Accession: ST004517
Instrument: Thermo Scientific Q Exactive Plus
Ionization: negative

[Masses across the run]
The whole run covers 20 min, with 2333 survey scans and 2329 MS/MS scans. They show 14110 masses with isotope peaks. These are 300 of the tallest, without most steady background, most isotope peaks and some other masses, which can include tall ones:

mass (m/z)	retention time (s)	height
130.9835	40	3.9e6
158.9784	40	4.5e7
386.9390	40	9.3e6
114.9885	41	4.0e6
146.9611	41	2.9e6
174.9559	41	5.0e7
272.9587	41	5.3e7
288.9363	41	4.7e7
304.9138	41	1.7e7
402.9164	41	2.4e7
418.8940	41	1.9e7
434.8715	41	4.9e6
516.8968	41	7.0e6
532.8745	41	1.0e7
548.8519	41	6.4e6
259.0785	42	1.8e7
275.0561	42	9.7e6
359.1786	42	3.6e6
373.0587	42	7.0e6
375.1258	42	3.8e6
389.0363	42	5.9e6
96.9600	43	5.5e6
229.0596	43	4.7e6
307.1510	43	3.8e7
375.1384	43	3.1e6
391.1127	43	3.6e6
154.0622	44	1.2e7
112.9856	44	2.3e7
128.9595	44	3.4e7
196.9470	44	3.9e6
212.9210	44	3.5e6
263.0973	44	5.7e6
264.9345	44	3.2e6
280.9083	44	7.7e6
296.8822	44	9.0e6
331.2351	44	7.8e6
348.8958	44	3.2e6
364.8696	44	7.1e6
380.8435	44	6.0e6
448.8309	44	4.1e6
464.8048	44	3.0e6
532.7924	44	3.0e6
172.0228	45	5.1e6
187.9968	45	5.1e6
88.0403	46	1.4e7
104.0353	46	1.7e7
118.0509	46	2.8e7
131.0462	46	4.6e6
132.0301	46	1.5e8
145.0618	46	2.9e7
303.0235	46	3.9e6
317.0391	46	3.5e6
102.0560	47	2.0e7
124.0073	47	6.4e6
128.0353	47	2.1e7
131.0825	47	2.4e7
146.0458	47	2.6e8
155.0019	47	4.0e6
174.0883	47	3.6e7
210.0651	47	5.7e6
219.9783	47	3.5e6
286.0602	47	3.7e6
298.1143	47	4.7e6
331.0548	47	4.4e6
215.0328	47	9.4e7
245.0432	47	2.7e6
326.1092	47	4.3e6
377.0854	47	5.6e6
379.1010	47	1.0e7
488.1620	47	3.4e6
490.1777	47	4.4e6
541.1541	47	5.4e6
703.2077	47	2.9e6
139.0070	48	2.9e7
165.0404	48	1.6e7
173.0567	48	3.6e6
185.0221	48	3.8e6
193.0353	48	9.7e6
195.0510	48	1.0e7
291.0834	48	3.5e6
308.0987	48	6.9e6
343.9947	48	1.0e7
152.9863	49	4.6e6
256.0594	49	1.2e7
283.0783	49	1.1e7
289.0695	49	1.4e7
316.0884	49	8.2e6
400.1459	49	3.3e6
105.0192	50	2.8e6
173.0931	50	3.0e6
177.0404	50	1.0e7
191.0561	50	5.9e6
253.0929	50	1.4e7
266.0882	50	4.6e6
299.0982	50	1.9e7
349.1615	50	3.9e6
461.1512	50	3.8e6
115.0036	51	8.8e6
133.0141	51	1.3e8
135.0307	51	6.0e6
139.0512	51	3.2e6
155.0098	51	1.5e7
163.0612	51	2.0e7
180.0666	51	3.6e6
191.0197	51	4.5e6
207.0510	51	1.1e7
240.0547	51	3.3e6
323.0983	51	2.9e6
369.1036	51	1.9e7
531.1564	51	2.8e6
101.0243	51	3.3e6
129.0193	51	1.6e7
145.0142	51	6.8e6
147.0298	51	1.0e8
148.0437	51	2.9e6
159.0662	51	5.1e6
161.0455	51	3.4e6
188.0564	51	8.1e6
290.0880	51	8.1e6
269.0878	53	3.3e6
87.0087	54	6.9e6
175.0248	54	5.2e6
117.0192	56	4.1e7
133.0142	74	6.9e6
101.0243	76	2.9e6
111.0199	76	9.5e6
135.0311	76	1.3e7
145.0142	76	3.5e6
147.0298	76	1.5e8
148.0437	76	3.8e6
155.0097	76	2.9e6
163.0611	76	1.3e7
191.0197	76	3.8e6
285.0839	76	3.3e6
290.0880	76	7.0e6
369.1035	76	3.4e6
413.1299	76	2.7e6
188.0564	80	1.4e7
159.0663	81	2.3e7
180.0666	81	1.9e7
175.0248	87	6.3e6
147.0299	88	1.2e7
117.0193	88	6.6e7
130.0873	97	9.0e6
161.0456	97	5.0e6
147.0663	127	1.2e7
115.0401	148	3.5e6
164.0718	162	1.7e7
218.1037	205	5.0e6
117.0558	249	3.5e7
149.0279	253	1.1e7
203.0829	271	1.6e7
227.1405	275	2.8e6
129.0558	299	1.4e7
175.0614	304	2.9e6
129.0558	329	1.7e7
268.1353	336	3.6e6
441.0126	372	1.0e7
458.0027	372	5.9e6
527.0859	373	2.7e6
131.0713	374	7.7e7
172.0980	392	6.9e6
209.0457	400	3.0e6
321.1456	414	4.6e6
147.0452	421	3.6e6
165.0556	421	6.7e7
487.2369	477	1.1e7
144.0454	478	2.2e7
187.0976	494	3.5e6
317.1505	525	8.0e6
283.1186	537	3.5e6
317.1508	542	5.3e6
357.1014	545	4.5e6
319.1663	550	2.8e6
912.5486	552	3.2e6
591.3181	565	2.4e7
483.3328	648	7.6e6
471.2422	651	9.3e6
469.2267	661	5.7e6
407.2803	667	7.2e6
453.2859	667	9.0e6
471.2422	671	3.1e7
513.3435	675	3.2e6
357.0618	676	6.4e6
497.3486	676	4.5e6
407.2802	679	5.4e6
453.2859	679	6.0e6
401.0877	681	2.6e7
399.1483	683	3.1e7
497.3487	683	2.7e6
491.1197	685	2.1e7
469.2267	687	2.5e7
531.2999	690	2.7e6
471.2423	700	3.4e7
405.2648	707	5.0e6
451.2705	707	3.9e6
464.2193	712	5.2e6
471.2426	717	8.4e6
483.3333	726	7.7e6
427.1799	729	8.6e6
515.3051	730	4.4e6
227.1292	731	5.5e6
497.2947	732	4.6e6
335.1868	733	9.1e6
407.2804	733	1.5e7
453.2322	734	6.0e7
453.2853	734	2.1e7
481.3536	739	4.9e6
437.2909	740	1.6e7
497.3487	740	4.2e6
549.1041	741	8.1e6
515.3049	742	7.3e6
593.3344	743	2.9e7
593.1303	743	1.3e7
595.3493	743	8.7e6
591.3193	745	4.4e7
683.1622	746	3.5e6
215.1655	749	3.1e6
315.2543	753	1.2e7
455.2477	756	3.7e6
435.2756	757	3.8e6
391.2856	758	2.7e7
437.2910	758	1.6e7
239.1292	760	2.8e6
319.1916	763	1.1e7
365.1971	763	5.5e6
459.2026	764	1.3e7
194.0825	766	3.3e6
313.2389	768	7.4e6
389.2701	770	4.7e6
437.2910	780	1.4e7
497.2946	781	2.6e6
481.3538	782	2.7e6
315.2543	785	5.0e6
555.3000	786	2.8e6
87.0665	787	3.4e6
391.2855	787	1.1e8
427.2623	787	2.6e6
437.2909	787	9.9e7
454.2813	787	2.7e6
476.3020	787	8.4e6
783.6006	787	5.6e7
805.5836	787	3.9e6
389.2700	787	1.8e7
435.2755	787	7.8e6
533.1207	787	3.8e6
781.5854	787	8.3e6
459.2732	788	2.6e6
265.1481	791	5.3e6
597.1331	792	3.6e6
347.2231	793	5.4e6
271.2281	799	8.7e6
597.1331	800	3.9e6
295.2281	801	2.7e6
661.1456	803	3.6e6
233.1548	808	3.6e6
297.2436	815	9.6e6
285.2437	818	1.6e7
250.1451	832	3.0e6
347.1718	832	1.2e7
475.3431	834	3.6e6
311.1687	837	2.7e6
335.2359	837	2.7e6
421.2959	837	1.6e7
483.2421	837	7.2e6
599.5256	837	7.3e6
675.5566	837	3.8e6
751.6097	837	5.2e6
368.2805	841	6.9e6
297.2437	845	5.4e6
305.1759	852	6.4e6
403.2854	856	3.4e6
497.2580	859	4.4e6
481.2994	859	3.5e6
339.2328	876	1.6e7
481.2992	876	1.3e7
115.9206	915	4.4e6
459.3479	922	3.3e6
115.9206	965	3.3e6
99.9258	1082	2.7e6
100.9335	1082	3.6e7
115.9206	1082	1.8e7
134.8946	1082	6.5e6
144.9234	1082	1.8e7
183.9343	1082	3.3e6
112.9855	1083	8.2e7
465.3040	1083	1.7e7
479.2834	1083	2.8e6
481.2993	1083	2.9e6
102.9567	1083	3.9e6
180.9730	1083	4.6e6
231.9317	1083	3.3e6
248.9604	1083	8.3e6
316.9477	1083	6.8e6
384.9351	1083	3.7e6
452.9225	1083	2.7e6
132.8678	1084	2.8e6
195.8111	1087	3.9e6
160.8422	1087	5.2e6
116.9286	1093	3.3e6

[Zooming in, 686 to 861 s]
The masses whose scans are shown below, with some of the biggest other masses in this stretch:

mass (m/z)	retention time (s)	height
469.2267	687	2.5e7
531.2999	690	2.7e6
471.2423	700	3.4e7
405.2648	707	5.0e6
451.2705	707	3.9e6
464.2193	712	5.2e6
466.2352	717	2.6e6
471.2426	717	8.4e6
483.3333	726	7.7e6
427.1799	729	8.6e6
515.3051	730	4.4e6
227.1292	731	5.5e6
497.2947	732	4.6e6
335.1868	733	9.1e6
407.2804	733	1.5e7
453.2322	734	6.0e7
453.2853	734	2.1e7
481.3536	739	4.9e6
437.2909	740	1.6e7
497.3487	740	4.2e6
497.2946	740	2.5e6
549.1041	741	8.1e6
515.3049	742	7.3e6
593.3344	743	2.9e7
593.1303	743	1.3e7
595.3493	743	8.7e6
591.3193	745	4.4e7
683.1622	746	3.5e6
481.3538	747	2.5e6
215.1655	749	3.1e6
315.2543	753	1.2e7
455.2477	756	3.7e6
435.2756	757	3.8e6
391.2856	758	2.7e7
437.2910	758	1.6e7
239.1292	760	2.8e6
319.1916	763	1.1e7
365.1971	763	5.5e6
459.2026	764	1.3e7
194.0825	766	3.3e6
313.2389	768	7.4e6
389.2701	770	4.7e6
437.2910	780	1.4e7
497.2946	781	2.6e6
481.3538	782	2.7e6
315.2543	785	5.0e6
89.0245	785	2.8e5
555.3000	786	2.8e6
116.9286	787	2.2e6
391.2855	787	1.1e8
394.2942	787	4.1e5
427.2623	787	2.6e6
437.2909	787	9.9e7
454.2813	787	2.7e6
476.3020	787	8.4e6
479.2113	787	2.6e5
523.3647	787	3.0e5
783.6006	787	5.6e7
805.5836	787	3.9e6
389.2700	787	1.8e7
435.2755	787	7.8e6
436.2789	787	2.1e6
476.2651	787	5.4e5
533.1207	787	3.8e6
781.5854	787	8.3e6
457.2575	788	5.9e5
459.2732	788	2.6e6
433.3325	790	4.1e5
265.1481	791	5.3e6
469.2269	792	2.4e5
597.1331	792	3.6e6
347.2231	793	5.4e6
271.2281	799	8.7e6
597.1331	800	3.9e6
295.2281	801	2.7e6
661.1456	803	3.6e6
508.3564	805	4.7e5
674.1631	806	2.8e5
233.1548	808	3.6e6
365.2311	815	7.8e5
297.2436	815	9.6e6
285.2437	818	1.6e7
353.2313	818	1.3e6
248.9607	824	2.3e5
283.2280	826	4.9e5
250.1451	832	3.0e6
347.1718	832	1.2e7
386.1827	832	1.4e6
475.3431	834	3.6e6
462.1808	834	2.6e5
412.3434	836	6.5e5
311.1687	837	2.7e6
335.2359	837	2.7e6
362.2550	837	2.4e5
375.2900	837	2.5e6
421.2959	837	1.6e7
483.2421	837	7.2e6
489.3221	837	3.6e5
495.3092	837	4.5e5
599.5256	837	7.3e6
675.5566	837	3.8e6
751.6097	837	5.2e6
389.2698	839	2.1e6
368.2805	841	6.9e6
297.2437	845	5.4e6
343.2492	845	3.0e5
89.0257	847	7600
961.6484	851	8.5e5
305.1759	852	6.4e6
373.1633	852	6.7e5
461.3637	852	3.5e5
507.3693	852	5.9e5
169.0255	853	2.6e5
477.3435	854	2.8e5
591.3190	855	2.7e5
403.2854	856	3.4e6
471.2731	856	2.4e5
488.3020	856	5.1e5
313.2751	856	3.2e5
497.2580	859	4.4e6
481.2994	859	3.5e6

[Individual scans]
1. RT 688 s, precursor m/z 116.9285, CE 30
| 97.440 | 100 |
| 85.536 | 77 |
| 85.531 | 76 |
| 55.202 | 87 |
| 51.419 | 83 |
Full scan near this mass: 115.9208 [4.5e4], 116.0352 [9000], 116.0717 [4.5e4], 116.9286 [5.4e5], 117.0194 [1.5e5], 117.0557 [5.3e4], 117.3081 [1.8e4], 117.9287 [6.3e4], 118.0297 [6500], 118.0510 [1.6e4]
Reads as inorganic or metal-containing ion. This scan alone may not settle the call. Estimated probability 0.77.

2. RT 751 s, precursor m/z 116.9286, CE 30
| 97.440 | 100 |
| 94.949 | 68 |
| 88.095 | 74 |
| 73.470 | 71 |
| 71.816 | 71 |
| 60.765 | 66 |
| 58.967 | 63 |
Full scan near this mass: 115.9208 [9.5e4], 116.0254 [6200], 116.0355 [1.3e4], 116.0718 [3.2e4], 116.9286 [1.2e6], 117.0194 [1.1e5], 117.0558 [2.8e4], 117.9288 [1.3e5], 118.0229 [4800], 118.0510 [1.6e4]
Reads as inorganic or metal-containing ion. This scan alone may not settle the call. Estimated probability 0.78.

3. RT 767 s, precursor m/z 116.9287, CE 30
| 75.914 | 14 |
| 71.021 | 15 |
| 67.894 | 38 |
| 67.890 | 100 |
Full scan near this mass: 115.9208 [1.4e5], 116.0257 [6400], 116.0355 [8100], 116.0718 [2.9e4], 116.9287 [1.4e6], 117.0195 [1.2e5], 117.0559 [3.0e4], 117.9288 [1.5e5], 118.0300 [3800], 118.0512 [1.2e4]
Reads as inorganic or metal-containing ion. Estimated probability 0.65.

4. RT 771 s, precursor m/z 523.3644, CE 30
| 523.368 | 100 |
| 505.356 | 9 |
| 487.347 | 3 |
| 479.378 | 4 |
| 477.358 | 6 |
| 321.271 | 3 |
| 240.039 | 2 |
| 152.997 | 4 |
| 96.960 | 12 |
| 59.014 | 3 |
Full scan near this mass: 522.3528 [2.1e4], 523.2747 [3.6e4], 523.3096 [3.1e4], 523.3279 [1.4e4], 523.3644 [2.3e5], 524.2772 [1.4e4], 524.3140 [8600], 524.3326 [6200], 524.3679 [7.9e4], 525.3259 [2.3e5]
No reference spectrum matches. Formula: undetermined. Mass differences fit CH2O2 to 477.358.

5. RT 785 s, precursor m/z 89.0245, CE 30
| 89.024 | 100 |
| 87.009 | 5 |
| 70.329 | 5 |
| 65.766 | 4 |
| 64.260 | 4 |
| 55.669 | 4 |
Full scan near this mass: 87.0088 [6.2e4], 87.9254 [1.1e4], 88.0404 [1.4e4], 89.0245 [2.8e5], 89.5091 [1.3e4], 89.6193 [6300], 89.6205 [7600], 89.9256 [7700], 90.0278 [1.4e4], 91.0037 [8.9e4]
Composition C3H5O3-; not identified further. This scan alone may not settle the call.

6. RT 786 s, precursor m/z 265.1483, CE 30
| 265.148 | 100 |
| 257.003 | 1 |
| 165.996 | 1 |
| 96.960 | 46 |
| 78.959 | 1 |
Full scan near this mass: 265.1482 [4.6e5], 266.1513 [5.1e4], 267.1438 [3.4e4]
Ion C12H25O4S-, likely [M-H]- of C12H26O4S; structure open. Estimated probability 0.81. Class: Organic sulfuric acids and derivatives.
Peak formulas, by exact mass: 96.960: HO4S- (loss of C12H24); 265.148: precursor

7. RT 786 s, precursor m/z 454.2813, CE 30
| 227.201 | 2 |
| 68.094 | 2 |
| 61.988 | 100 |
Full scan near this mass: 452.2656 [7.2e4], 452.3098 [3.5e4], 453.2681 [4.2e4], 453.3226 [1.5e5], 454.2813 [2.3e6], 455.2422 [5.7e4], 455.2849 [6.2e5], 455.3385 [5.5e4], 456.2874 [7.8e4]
Ion formula probably C24H40NO7-. This scan alone may not settle the call. Estimated probability 0.82.

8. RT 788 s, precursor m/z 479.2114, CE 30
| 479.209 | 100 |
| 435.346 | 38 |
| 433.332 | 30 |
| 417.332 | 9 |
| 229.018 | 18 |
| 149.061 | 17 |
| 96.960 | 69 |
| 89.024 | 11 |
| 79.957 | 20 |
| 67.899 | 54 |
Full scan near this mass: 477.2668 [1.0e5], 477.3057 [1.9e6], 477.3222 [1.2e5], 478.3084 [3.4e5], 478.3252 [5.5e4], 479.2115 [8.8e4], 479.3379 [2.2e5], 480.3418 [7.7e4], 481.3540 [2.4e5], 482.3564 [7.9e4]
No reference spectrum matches. Formula: undetermined. The spectrum may be mixed.

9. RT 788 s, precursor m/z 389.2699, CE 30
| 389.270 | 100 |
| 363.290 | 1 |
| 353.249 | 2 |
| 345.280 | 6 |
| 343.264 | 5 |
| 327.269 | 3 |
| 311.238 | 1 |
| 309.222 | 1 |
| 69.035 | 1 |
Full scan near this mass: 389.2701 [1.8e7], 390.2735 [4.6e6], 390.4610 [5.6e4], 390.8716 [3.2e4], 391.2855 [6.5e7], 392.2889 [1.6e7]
Composition C24H37O4-; not identified further. Estimated probability 1.00. Class: Steroids and steroid derivatives. Possibly formed in the source.
Peak formulas, by exact mass: 69.035: C4H5O-; 309.222: C22H29O-; 311.238: C22H31O- (loss of C2H6O3); 327.269: C23H35O- (loss of CH2O3); 343.264: C23H35O2- (loss of CH2O2); 345.280: C23H37O2- (loss of CO2); 353.249: C24H33O2- (loss of 2 H2O); 389.270: precursor

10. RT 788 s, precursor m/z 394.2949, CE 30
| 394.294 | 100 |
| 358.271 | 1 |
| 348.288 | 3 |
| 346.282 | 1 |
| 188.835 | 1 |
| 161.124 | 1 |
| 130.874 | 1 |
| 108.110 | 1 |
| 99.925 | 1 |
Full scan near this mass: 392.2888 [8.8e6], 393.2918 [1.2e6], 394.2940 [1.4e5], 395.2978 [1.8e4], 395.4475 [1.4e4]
Ion formula probably C21H41NNaO4-. This ion alone may not settle the call.

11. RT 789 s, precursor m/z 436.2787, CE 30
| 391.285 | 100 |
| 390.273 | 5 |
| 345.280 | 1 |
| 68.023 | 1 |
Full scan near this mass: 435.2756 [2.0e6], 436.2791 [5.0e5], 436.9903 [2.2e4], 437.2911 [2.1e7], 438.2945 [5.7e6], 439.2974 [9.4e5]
Ion formula probably C25H39O6-. The selected precursor is its M+1 isotope peak. Estimated probability 0.70.

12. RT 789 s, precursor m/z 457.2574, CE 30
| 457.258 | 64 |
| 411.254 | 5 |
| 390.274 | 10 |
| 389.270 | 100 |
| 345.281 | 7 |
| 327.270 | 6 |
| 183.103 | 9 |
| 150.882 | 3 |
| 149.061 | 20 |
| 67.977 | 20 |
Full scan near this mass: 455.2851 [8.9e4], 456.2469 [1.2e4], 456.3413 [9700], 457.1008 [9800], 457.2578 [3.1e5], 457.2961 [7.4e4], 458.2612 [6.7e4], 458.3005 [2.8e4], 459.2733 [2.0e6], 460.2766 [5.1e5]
Comes out with scan 9, and together they fit one molecule, C24H38O4, as [M-H]- there and [M-H+HCOONa]- here. The ion is then C25H38NaO6-.
Peak formulas, by exact mass: 149.061: C9H9O2-; 183.103: C10H15O3-; 345.281: C23H37O2- (loss of C2HNaO4); 389.270: C24H37O4- (loss of CHNaO2); 457.258: precursor

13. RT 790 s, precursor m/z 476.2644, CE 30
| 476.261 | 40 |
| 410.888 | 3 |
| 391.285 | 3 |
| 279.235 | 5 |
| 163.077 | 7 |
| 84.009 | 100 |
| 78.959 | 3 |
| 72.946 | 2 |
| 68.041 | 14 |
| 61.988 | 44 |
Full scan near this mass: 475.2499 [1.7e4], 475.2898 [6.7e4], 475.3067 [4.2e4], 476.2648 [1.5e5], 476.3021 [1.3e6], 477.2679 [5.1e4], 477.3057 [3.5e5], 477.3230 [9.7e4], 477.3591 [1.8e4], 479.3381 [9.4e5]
Ion formula probably C24H39NNaO7-. This ion alone may not settle the call. Estimated probability 0.70. The spectrum may be mixed.
Peak formulas, by exact mass: 84.009: C3H2NO2-; 163.077: C10H11O2-; 476.261: precursor

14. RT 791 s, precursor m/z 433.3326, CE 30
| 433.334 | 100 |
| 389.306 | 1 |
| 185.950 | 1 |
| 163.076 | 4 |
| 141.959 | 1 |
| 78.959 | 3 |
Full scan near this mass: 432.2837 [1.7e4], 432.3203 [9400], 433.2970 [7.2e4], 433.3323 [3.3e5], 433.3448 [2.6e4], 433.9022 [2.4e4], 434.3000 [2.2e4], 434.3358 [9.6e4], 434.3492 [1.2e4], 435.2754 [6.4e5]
Ion C27H45O4-, likely [M-H]- of C27H46O4; structure open.

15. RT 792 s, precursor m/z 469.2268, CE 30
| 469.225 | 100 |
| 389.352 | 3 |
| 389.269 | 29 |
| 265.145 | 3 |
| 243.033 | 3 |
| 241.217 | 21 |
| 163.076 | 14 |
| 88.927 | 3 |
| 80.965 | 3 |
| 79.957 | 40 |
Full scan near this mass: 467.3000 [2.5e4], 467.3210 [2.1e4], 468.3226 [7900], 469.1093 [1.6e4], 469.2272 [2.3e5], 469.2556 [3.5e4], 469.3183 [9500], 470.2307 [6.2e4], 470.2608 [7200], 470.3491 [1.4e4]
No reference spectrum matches. Candidate ion formulas, none certain: C24H37O7S- 0.60. Top candidate: [M-H]- of C24H38O7S. Under C24H37O7S-: peaks explained: 389.269 C24H37O4-, 265.145 C15H21O4-, 243.033 C10H11O5S-, 241.217 C15H29O2-, 163.076 C10H11O2-, 80.965 HO3S-. Mass differences fit SO3 to 389.269.

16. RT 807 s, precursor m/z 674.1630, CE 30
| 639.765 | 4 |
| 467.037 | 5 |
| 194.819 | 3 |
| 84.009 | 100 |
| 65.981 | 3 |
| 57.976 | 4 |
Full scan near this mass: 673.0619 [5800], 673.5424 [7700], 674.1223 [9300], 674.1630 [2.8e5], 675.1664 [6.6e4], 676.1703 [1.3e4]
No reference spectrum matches. Candidate ion formulas, none certain: C43H29FNO2S2- 0.12; C40H27F3NO4S- 0.10; C43H26F2NO3S- 0.09.

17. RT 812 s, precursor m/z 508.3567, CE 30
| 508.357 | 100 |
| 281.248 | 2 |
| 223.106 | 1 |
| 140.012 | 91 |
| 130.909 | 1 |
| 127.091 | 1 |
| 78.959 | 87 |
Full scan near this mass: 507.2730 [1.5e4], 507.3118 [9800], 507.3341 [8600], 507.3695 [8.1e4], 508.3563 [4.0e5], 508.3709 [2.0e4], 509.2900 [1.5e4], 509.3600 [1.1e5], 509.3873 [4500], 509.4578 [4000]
Tentatively CC(C)CCCC(C)C1CCC2C3CC=C4CC(OP(=O)(O)OCCN)CCC4(C)C3CCC12C (C29H52NO4P, [M-H]-). Estimated probability 0.56.
Structure candidates for C29H52NO4P [M-H]-, most likely first: 0.56 CC(C)CCCC(C)C1CCC2C3CC=C4CC(OP(=O)(O)OCCN)CCC4(C)C3CCC12C; 0.44 not listed
Peak formulas, by exact mass: 78.959: O3P-; 140.012: C2H7NO4P-; 508.357: precursor

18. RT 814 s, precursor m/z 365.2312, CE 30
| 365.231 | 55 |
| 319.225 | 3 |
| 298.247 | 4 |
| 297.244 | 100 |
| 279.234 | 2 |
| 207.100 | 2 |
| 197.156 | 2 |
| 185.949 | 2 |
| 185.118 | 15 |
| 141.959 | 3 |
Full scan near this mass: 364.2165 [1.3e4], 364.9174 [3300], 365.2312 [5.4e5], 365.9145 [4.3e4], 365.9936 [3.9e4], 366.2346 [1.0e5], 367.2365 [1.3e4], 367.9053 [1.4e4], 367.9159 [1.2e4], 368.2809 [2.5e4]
Ion formula probably C19H34NaO5-. This ion alone may not settle the call. Estimated probability 0.86.
Peak formulas, by exact mass: 185.118: C10H17O3- (loss of C9H17NaO2); 297.244: C18H33O3- (loss of CHNaO2); 365.231: precursor

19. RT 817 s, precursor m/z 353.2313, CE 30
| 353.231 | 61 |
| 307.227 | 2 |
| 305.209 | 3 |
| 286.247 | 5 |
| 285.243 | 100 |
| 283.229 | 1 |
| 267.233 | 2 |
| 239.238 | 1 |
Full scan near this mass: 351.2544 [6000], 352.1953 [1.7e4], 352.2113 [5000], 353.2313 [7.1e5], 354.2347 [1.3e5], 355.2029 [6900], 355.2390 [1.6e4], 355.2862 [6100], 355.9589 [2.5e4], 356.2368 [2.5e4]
[M-H+HCOONa]- of C17H34O3; a weak lead is 10-hydroxyheptadecanoic acid, CCCCCCCC(O)CCCCCCCCC(=O)O or something close to it. Estimated probability 0.52. Class: Fatty Acyls. This ion alone may not settle the call.
Peak formulas, by exact mass: 285.243: C17H33O3- (loss of CHNaO2); 353.231: precursor

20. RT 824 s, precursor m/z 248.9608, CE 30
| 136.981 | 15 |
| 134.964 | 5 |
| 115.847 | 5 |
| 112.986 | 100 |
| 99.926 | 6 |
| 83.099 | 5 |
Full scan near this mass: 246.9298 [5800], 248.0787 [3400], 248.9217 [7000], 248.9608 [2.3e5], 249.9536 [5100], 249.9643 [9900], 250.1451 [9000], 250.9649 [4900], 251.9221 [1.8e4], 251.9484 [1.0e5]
Reads as inorganic or metal-containing ion. Estimated probability 0.65.

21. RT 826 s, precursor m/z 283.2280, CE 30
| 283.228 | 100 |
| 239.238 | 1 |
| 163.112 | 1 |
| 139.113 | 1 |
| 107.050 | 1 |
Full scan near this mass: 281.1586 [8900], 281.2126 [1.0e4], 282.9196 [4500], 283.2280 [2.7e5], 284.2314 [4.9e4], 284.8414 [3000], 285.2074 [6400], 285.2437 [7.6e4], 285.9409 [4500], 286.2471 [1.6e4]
Composition C17H31O3-; not identified further. Estimated probability 0.95.
Structure candidates for C17H32O3 [M-H]-, most likely first: 0.09 3-oxo-heptadecanoic acid, CCCCCCCCCCCCCCC(=O)CC(=O)O; 0.07 10-oxoheptadecanoic acid, CCCCCCCC(=O)CCCCCCCCC(=O)O (in silico); 0.84 not listed
Peak formulas, by exact mass: 107.050: C7H7O-; 139.113: C9H15O- (loss of C8H16O2); 239.238: C16H31O- (loss of CO2); 283.228: precursor

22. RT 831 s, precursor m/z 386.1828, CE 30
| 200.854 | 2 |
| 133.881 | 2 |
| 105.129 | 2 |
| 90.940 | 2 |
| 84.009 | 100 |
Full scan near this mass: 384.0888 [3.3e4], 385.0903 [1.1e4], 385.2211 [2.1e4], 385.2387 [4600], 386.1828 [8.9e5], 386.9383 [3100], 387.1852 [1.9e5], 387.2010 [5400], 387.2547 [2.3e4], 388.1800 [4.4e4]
Ion formula probably C18H28NO8-. This scan alone may not settle the call. Estimated probability 0.87.
Peak formulas, by exact mass: 84.009: C3H2NO2-

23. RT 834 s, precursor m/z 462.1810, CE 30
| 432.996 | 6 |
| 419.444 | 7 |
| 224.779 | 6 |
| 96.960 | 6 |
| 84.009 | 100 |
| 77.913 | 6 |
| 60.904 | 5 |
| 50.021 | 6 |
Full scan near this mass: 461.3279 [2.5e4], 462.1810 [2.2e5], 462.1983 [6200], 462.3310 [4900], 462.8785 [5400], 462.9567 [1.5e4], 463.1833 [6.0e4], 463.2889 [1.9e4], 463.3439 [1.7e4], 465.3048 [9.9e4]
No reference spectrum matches. Candidate ion formulas, none certain: C20H32NO9S- 0.72. Top candidate: [M-H]- of C20H33NO9S. Under C20H32NO9S-: fragments: 96.960 HO4S-, 84.009 C3H2NO2-.

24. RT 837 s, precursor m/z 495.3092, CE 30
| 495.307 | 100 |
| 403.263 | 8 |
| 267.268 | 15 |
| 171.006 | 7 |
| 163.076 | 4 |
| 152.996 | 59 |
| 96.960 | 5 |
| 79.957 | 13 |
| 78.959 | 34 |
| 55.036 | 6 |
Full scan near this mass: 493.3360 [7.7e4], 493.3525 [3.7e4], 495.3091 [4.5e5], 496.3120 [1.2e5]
A weak lead: LPG O-18:1, C24H49O8P, [M-H]-. Estimated probability 0.58.
Peak formulas, by exact mass: 78.959: O3P-; 152.996: C3H6O5P-; 163.076: C10H11O2-; 171.006: C3H8O6P-; 267.268: C18H35O-; 495.307: precursor

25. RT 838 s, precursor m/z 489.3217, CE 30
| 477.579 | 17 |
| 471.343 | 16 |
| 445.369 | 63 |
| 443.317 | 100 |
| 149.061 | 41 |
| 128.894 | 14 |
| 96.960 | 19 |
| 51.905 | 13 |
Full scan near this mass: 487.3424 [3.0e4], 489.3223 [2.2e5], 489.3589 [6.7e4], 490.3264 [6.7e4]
Ion formula probably C29H45O6-.

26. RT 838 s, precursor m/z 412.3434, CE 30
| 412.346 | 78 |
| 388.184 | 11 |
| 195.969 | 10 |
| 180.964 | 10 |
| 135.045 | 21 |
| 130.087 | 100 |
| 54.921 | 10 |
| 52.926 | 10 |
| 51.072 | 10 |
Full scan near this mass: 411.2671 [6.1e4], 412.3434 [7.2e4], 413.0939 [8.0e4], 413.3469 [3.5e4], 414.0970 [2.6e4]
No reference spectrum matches. Candidate ion formulas, none certain: C24H46NO4- 0.74. Top candidate: [M-H]- of C24H47NO4. Under C24H46NO4-: fragments: 135.045 C8H7O2-, 130.087 C6H12NO2-.

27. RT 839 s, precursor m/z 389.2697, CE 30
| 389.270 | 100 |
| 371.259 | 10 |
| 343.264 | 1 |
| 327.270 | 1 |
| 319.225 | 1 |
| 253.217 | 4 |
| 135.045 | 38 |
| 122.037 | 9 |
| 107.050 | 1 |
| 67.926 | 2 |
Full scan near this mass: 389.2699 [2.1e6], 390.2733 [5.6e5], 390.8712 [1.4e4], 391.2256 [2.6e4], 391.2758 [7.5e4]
Composition C24H37O4-; not identified further. Estimated probability 1.00.
Peak formulas, by exact mass: 122.037: C7H6O2-•; 135.045: C8H7O2-; 253.217: C16H29O2- (loss of C8H8O2); 371.259: C24H35O3- (loss of H2O); 389.270: precursor

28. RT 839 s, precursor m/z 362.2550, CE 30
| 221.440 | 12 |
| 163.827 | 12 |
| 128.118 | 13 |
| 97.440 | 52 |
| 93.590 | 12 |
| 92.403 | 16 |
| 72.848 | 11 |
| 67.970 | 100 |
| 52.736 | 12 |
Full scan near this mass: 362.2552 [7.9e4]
Composition C18H36NO6-; not identified further. This scan alone may not settle the call. Some main peaks are unassigned, so the spectrum may be mixed.

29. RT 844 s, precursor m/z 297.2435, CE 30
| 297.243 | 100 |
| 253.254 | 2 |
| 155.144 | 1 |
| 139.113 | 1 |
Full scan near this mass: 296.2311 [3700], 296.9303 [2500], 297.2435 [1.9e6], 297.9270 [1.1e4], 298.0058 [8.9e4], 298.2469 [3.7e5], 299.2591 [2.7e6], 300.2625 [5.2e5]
Ion C18H33O3-, likely [M-H]- of C18H34O3; structure open. Estimated probability 0.91.
Structure candidates for C18H34O3 [M-H]-, most likely first: 0.16 10-Oxooctadecanoic acid, CCCCCCCCC(=O)CCCCCCCCC(=O)O; 0.03 9-methyl-2-(5-methylhexyl)-3-oxodecanoic acid, CC(C)CCCCCC(=O)C(CCCCC(C)C)C(=O)O; 0.81 not listed
Peak formulas, by exact mass: 139.113: C9H15O- (loss of C9H18O2); 155.144: C10H19O- (loss of C8H14O2); 253.254: C17H33O- (loss of CO2); 297.243: precursor

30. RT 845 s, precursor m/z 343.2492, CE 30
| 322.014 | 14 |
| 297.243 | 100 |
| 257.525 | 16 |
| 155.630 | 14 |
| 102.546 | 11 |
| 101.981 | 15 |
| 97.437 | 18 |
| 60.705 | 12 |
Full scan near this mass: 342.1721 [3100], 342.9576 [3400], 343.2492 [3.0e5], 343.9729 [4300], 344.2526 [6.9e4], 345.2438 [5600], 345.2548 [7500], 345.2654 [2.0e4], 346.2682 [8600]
Elutes with scan 29, and together they fit one molecule, C18H34O3, as [M-H]- there and [M+HCOO]- here. That would make the ion C19H35O5-.
Peak formulas, by exact mass: 297.243: C18H33O3- (loss of CH2O2)

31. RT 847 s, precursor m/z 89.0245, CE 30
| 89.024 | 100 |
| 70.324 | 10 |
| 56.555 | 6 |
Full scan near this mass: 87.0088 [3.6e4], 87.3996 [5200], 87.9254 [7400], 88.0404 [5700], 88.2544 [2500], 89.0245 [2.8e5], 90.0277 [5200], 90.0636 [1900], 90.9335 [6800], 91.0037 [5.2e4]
Ion formula probably C3H5O3-. This scan alone may not settle the call.

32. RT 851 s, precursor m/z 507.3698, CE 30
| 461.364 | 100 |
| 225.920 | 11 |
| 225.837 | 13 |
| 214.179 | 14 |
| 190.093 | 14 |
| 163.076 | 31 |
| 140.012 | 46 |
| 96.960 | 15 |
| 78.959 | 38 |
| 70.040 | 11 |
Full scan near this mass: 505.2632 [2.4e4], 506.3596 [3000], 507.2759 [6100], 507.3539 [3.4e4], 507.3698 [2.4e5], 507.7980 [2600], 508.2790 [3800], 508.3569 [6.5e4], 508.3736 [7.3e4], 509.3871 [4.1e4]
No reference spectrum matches. Formula: undetermined. Mass differences fit CH2O2 to 461.364.

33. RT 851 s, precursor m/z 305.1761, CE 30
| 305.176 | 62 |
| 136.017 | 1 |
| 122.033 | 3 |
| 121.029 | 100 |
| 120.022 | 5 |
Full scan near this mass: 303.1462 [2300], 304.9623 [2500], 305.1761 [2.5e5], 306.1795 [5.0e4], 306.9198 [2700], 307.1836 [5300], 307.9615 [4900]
Ion C18H25O4-, likely [M-H]- of C18H26O4; structure open. Estimated probability 0.98. Class: Benzene and substituted derivatives.
Structure candidates for C18H26O4 [M-H]-, most likely first: 0.10 4-(8-methylnonoxycarbonyl)benzoic acid, CC(C)CCCCCCCOC(=O)c1ccc(C(=O)O)cc1; 0.05 4-(2-propylheptoxycarbonyl)benzoic acid, CCCCCC(CCC)COC(=O)c1ccc(C(=O)O)cc1; 0.85 not listed
Peak formulas, by exact mass: 121.029: C7H5O2- (loss of C11H20O2); 305.176: precursor

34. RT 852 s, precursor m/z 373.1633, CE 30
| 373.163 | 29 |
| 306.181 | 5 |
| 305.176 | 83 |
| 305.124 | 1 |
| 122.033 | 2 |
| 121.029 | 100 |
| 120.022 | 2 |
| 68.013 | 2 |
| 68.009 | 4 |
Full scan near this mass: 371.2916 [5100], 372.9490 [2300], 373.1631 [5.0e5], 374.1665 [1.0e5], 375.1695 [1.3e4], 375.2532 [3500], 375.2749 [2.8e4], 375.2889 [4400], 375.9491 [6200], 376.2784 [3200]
Appears at about the same time as scan 33, and the two masses fit one molecule, C18H26O4, as [M-H]- there and [M-H+HCOONa]- here. That would make the ion C19H26NaO6-.
Peak formulas, by exact mass: 121.029: C7H5O2-; 305.176: C18H25O4- (loss of CHNaO2); 373.163: precursor

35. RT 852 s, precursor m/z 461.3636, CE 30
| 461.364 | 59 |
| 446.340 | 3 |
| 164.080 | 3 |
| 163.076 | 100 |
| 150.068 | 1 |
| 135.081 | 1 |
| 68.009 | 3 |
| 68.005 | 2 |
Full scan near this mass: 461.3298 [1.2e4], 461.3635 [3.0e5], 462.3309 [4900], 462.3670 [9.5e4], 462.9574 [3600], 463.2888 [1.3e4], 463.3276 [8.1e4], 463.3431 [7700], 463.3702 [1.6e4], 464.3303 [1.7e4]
Composition C29H49O4-; not identified further. Estimated probability 1.00. Class: Prenol lipids.
Peak formulas, by exact mass: 163.076: C10H11O2-; 461.364: precursor

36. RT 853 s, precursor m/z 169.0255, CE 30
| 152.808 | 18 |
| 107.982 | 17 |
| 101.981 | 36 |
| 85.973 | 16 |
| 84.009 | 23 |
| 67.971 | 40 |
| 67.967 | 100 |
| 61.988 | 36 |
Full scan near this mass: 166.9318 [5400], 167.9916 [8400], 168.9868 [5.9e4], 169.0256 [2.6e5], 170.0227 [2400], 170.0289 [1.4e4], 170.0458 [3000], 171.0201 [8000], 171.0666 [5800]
Ion formula probably C6H5N2O4-. This scan alone may not settle the call. Some main peaks are unassigned, so the spectrum may be mixed.

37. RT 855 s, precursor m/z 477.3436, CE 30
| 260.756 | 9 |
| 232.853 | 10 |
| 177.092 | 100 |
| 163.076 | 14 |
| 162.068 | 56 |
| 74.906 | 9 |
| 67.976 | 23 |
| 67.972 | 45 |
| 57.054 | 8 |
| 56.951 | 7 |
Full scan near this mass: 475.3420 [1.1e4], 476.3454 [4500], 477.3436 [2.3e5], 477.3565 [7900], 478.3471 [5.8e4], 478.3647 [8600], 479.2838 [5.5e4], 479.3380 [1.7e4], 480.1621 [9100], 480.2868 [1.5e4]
Ion formula probably C25H49O8-. This scan alone may not settle the call. Estimated probability 0.82.
Structure candidates for C24H48O6 [M+HCOO]-, most likely first: 0.26 Octadecyl D-glucoside, CCCCCCCCCCCCCCCCCCOC1OC(CO)C(O)C(O)C1O; 0.74 not listed
Peak formulas, by exact mass: 162.068: C10H10O2-•; 163.076: C10H11O2-; 177.092: C11H13O2-

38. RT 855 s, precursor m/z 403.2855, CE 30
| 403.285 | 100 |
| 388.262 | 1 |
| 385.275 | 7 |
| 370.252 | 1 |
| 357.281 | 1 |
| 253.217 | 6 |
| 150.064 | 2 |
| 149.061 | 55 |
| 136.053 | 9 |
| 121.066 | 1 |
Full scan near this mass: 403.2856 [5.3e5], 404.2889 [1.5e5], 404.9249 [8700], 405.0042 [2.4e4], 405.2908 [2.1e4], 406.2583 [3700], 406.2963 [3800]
[M-H]- of C25H40O4; a weak lead is 11'-Carboxy-gamma-chromanol, Cc1c(O)cc2c(c1C)OC(C)(CCCC(C)CCCC(C)CCC(=O)O)CC2 or something close to it. Estimated probability 0.67. Class: Prenol lipids.
Peak formulas, by exact mass: 136.053: C8H8O2-•; 149.061: C9H9O2-; 253.217: C16H29O2- (loss of C9H10O2); 385.275: C25H37O3- (loss of H2O); 403.285: precursor

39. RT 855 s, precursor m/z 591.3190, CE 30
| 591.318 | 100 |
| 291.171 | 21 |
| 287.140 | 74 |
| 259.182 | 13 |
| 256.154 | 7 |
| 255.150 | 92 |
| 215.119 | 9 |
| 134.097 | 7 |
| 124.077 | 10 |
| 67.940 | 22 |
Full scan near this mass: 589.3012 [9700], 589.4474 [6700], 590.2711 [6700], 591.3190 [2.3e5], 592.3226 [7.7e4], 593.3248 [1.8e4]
Ion C33H43N4O6-, likely [M-H]- of C33H44N4O6; structure open. Estimated probability 0.99. Class: Tetrapyrroles and derivatives.
Structure candidates for C33H44N4O6 [M-H]-, most likely first: 0.28 Urobilinogen, CCC1=C(C)C(Cc2[nH]c(Cc3[nH]c(CC4NC(=O)C(C)=C4CC)c(C)c3CCC(=O)O)c(CCC(=O)O)c2C)NC1=O; 0.72 not listed
Peak formulas, by exact mass: 124.077: C7H10NO-; 134.097: C9H12N-; 215.119: C13H15N2O-; 255.150: C16H19N2O-; 259.182: C16H23N2O-; 287.140: C16H19N2O3-; 291.171: C16H23N2O3-; 591.318: precursor

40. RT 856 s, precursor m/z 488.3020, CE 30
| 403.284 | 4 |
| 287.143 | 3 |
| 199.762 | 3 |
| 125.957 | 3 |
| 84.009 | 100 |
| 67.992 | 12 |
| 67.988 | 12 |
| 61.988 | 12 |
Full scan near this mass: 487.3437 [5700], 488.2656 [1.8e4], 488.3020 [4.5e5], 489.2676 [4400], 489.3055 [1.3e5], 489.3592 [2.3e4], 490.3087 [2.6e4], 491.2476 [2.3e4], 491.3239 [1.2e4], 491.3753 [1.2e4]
Ion formula probably C28H42NO6-. Estimated probability 0.81.
Peak formulas, by exact mass: 84.009: C3H2NO2-; 403.284: C25H39O4- (loss of C3H3NO2)

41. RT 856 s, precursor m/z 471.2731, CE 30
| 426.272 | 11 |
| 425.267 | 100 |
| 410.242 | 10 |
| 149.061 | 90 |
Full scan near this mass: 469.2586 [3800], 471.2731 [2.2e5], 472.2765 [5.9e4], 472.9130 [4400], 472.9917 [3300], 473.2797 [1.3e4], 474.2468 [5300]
Elutes with scan 38, and together they fit one molecule, C25H40O4, as [M-H]- there and [M-H+HCOONa]- here. That would make the ion C26H40NaO6-.
Peak formulas, by exact mass: 149.061: C9H9O2-; 425.267: C25H38NaO4- (loss of CH2O2)

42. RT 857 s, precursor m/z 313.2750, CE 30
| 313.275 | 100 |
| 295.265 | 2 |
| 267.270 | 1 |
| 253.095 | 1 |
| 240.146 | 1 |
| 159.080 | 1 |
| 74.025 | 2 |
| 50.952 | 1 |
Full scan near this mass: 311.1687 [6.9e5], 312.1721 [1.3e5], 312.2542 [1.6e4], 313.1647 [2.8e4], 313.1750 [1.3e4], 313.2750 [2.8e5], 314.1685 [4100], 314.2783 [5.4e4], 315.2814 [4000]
Composition C19H37O3-; not identified further.

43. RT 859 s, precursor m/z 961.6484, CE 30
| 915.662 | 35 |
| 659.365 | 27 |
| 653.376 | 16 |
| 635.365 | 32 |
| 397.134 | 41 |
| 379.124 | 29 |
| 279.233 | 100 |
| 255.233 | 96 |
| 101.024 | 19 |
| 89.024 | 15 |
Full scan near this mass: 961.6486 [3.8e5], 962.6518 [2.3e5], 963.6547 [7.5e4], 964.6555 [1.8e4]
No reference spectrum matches. Formula: undetermined.

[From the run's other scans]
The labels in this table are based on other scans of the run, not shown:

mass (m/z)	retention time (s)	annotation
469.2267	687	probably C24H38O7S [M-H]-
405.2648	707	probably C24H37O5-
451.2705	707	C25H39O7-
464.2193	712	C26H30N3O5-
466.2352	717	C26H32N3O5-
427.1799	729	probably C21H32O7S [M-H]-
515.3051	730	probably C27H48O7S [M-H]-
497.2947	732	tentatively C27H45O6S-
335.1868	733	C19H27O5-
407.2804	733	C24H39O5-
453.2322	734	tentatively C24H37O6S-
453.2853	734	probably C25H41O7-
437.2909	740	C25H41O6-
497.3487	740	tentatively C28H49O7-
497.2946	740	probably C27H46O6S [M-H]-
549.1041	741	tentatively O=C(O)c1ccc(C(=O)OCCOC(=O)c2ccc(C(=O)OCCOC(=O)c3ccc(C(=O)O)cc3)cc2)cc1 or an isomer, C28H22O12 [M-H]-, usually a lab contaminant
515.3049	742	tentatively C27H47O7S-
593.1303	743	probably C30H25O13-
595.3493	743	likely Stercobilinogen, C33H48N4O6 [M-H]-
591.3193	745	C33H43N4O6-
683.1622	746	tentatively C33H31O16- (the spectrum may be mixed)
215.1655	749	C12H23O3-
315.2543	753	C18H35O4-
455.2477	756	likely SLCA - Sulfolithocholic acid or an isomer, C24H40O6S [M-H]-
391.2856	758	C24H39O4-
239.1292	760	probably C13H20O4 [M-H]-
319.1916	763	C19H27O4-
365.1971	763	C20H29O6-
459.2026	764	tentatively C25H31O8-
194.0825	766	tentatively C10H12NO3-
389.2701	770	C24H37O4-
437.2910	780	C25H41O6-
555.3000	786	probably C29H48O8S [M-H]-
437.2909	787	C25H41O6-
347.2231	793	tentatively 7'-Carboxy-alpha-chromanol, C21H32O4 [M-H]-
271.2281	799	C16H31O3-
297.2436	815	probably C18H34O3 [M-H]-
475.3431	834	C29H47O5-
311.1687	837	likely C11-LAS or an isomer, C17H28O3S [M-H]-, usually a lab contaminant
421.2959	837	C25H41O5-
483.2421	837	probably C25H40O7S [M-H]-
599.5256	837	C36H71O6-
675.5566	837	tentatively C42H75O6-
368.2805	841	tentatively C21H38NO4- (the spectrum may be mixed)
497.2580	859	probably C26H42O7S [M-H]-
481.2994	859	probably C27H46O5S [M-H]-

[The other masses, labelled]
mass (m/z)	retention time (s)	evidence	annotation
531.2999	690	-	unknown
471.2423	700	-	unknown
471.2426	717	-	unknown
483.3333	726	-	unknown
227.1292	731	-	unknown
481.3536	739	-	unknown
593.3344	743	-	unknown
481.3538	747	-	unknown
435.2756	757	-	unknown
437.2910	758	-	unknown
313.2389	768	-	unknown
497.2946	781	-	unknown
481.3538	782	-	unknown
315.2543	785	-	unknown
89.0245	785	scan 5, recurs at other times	probably C3H5O3- (perhaps background, or a peak's tail)
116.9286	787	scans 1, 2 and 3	probably an inorganic or metal-containing ion
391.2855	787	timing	probably [M-H]- of the molecule that gives 437.2909 (C24H40O4)
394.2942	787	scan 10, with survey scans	probably an isotope peak of 391.2855, and not the ion that its scan alone suggests
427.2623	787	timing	probably [M+Cl]- of the molecule that gives 437.2909 (C24H40O4)
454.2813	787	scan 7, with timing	probably [M+NO3]- of the molecule that gives 437.2909 (C24H40O4)
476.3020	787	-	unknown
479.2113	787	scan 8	unknown
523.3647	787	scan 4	unknown
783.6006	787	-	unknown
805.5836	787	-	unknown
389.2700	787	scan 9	C24H37O4-, which with 435.2755 and 457.2575 fits [M-H]- of C24H38O4
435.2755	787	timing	probably [M+HCOO]- of the molecule that gives 389.2700 (C24H38O4)
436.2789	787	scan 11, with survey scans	probably an isotope peak of 435.2755
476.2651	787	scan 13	tentatively C24H39NNaO7- (the spectrum may be mixed)
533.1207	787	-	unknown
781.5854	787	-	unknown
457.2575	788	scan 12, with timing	probably [M-H+HCOONa]- of the molecule that gives 389.2700 (C24H38O4)
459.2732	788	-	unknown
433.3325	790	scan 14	probably C27H46O4 [M-H]-
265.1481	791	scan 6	probably C12H26O4S [M-H]-
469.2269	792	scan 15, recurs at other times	unknown (perhaps background, or a peak's tail)
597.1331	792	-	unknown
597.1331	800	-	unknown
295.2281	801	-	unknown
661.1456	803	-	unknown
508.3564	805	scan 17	tentatively CC(C)CCCC(C)C1CCC2C3CC=C4CC(OP(=O)(O)OCCN)CCC4(C)C3CCC12C, C29H52NO4P [M-H]-
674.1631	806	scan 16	unknown
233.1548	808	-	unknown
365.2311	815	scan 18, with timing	probably [M-H+HCOONa]- of the molecule that gives 297.2436 (C18H34O3)
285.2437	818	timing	probably [M-H]- of the molecule that gives 353.2313 (tentatively 10-hydroxyheptadecanoic acid or an isomer)
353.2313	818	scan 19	tentatively 10-hydroxyheptadecanoic acid or an isomer, C17H34O3 [M-H+HCOONa]-
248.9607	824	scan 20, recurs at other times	probably an inorganic or metal-containing ion (perhaps background, or a peak's tail)
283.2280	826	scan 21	C17H31O3-
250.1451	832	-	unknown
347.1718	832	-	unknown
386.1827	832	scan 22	tentatively C18H28NO8-
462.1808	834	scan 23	unknown
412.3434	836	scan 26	unknown
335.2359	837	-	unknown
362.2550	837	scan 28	probably C18H36NO6- (the spectrum may be mixed)
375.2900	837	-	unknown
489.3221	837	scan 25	tentatively C29H45O6-
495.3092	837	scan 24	tentatively LPG O-18:1, C24H49O8P [M-H]-
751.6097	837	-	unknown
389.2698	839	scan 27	C24H37O4-
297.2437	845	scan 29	probably C18H34O3 [M-H]-
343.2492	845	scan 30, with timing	probably [M+HCOO]- of the molecule that gives 297.2437 (C18H34O3)
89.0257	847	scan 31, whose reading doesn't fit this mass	unknown
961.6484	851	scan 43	unknown
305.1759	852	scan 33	probably C18H26O4 [M-H]-
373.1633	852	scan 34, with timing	probably [M-H+HCOONa]- of the molecule that gives 305.1759 (C18H26O4)
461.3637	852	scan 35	C29H49O4-
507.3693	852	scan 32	unknown
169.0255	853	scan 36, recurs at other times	tentatively C6H5N2O4- (the spectrum may be mixed) (perhaps background, or a peak's tail)
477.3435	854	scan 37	tentatively C25H49O8-
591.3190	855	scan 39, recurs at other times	probably C33H44N4O6 [M-H]- (perhaps background, or a peak's tail)
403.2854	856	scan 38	tentatively 11'-Carboxy-gamma-chromanol or an isomer, C25H40O4 [M-H]-
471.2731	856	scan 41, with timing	probably [M-H+HCOONa]- of the molecule that gives 403.2854 (tentatively 11'-Carboxy-gamma-chromanol or an isomer)
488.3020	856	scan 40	tentatively C28H42NO6-
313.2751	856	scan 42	probably C19H37O3-

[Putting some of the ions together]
- At 787 s, 4 masses probably come from one molecule, C24H40O4: 437.2909 [M+HCOO]-, 391.2855 [M-H]-, 427.2623 [M+Cl]- and 454.2813 [M+NO3]-.
- At 787 s, 3 masses probably come from one molecule, C24H38O4: 389.2700 [M-H]-, 435.2755 [M+HCOO]- and 457.2575 [M-H+HCOONa]-.
- At 815 s, 2 masses probably come from one molecule, C18H34O3: 297.2436 [M-H]- and 365.2311 [M-H+HCOONa]-.
- At 818 s, 2 masses probably come from one molecule, tentatively 10-hydroxyheptadecanoic acid or an isomer (C17H34O3): 353.2313 [M-H+HCOONa]- and 285.2437 [M-H]-.
- At 845 s, 2 masses probably come from one molecule, C18H34O3: 297.2437 [M-H]- and 343.2492 [M+HCOO]-.
- At 852 s, 2 masses probably come from one molecule, C18H26O4: 305.1759 [M-H]- and 373.1633 [M-H+HCOONa]-.
- At 856 s, 2 masses probably come from one molecule, tentatively 11'-Carboxy-gamma-chromanol or an isomer (C25H40O4): 403.2854 [M-H]- and 471.2731 [M-H+HCOONa]-.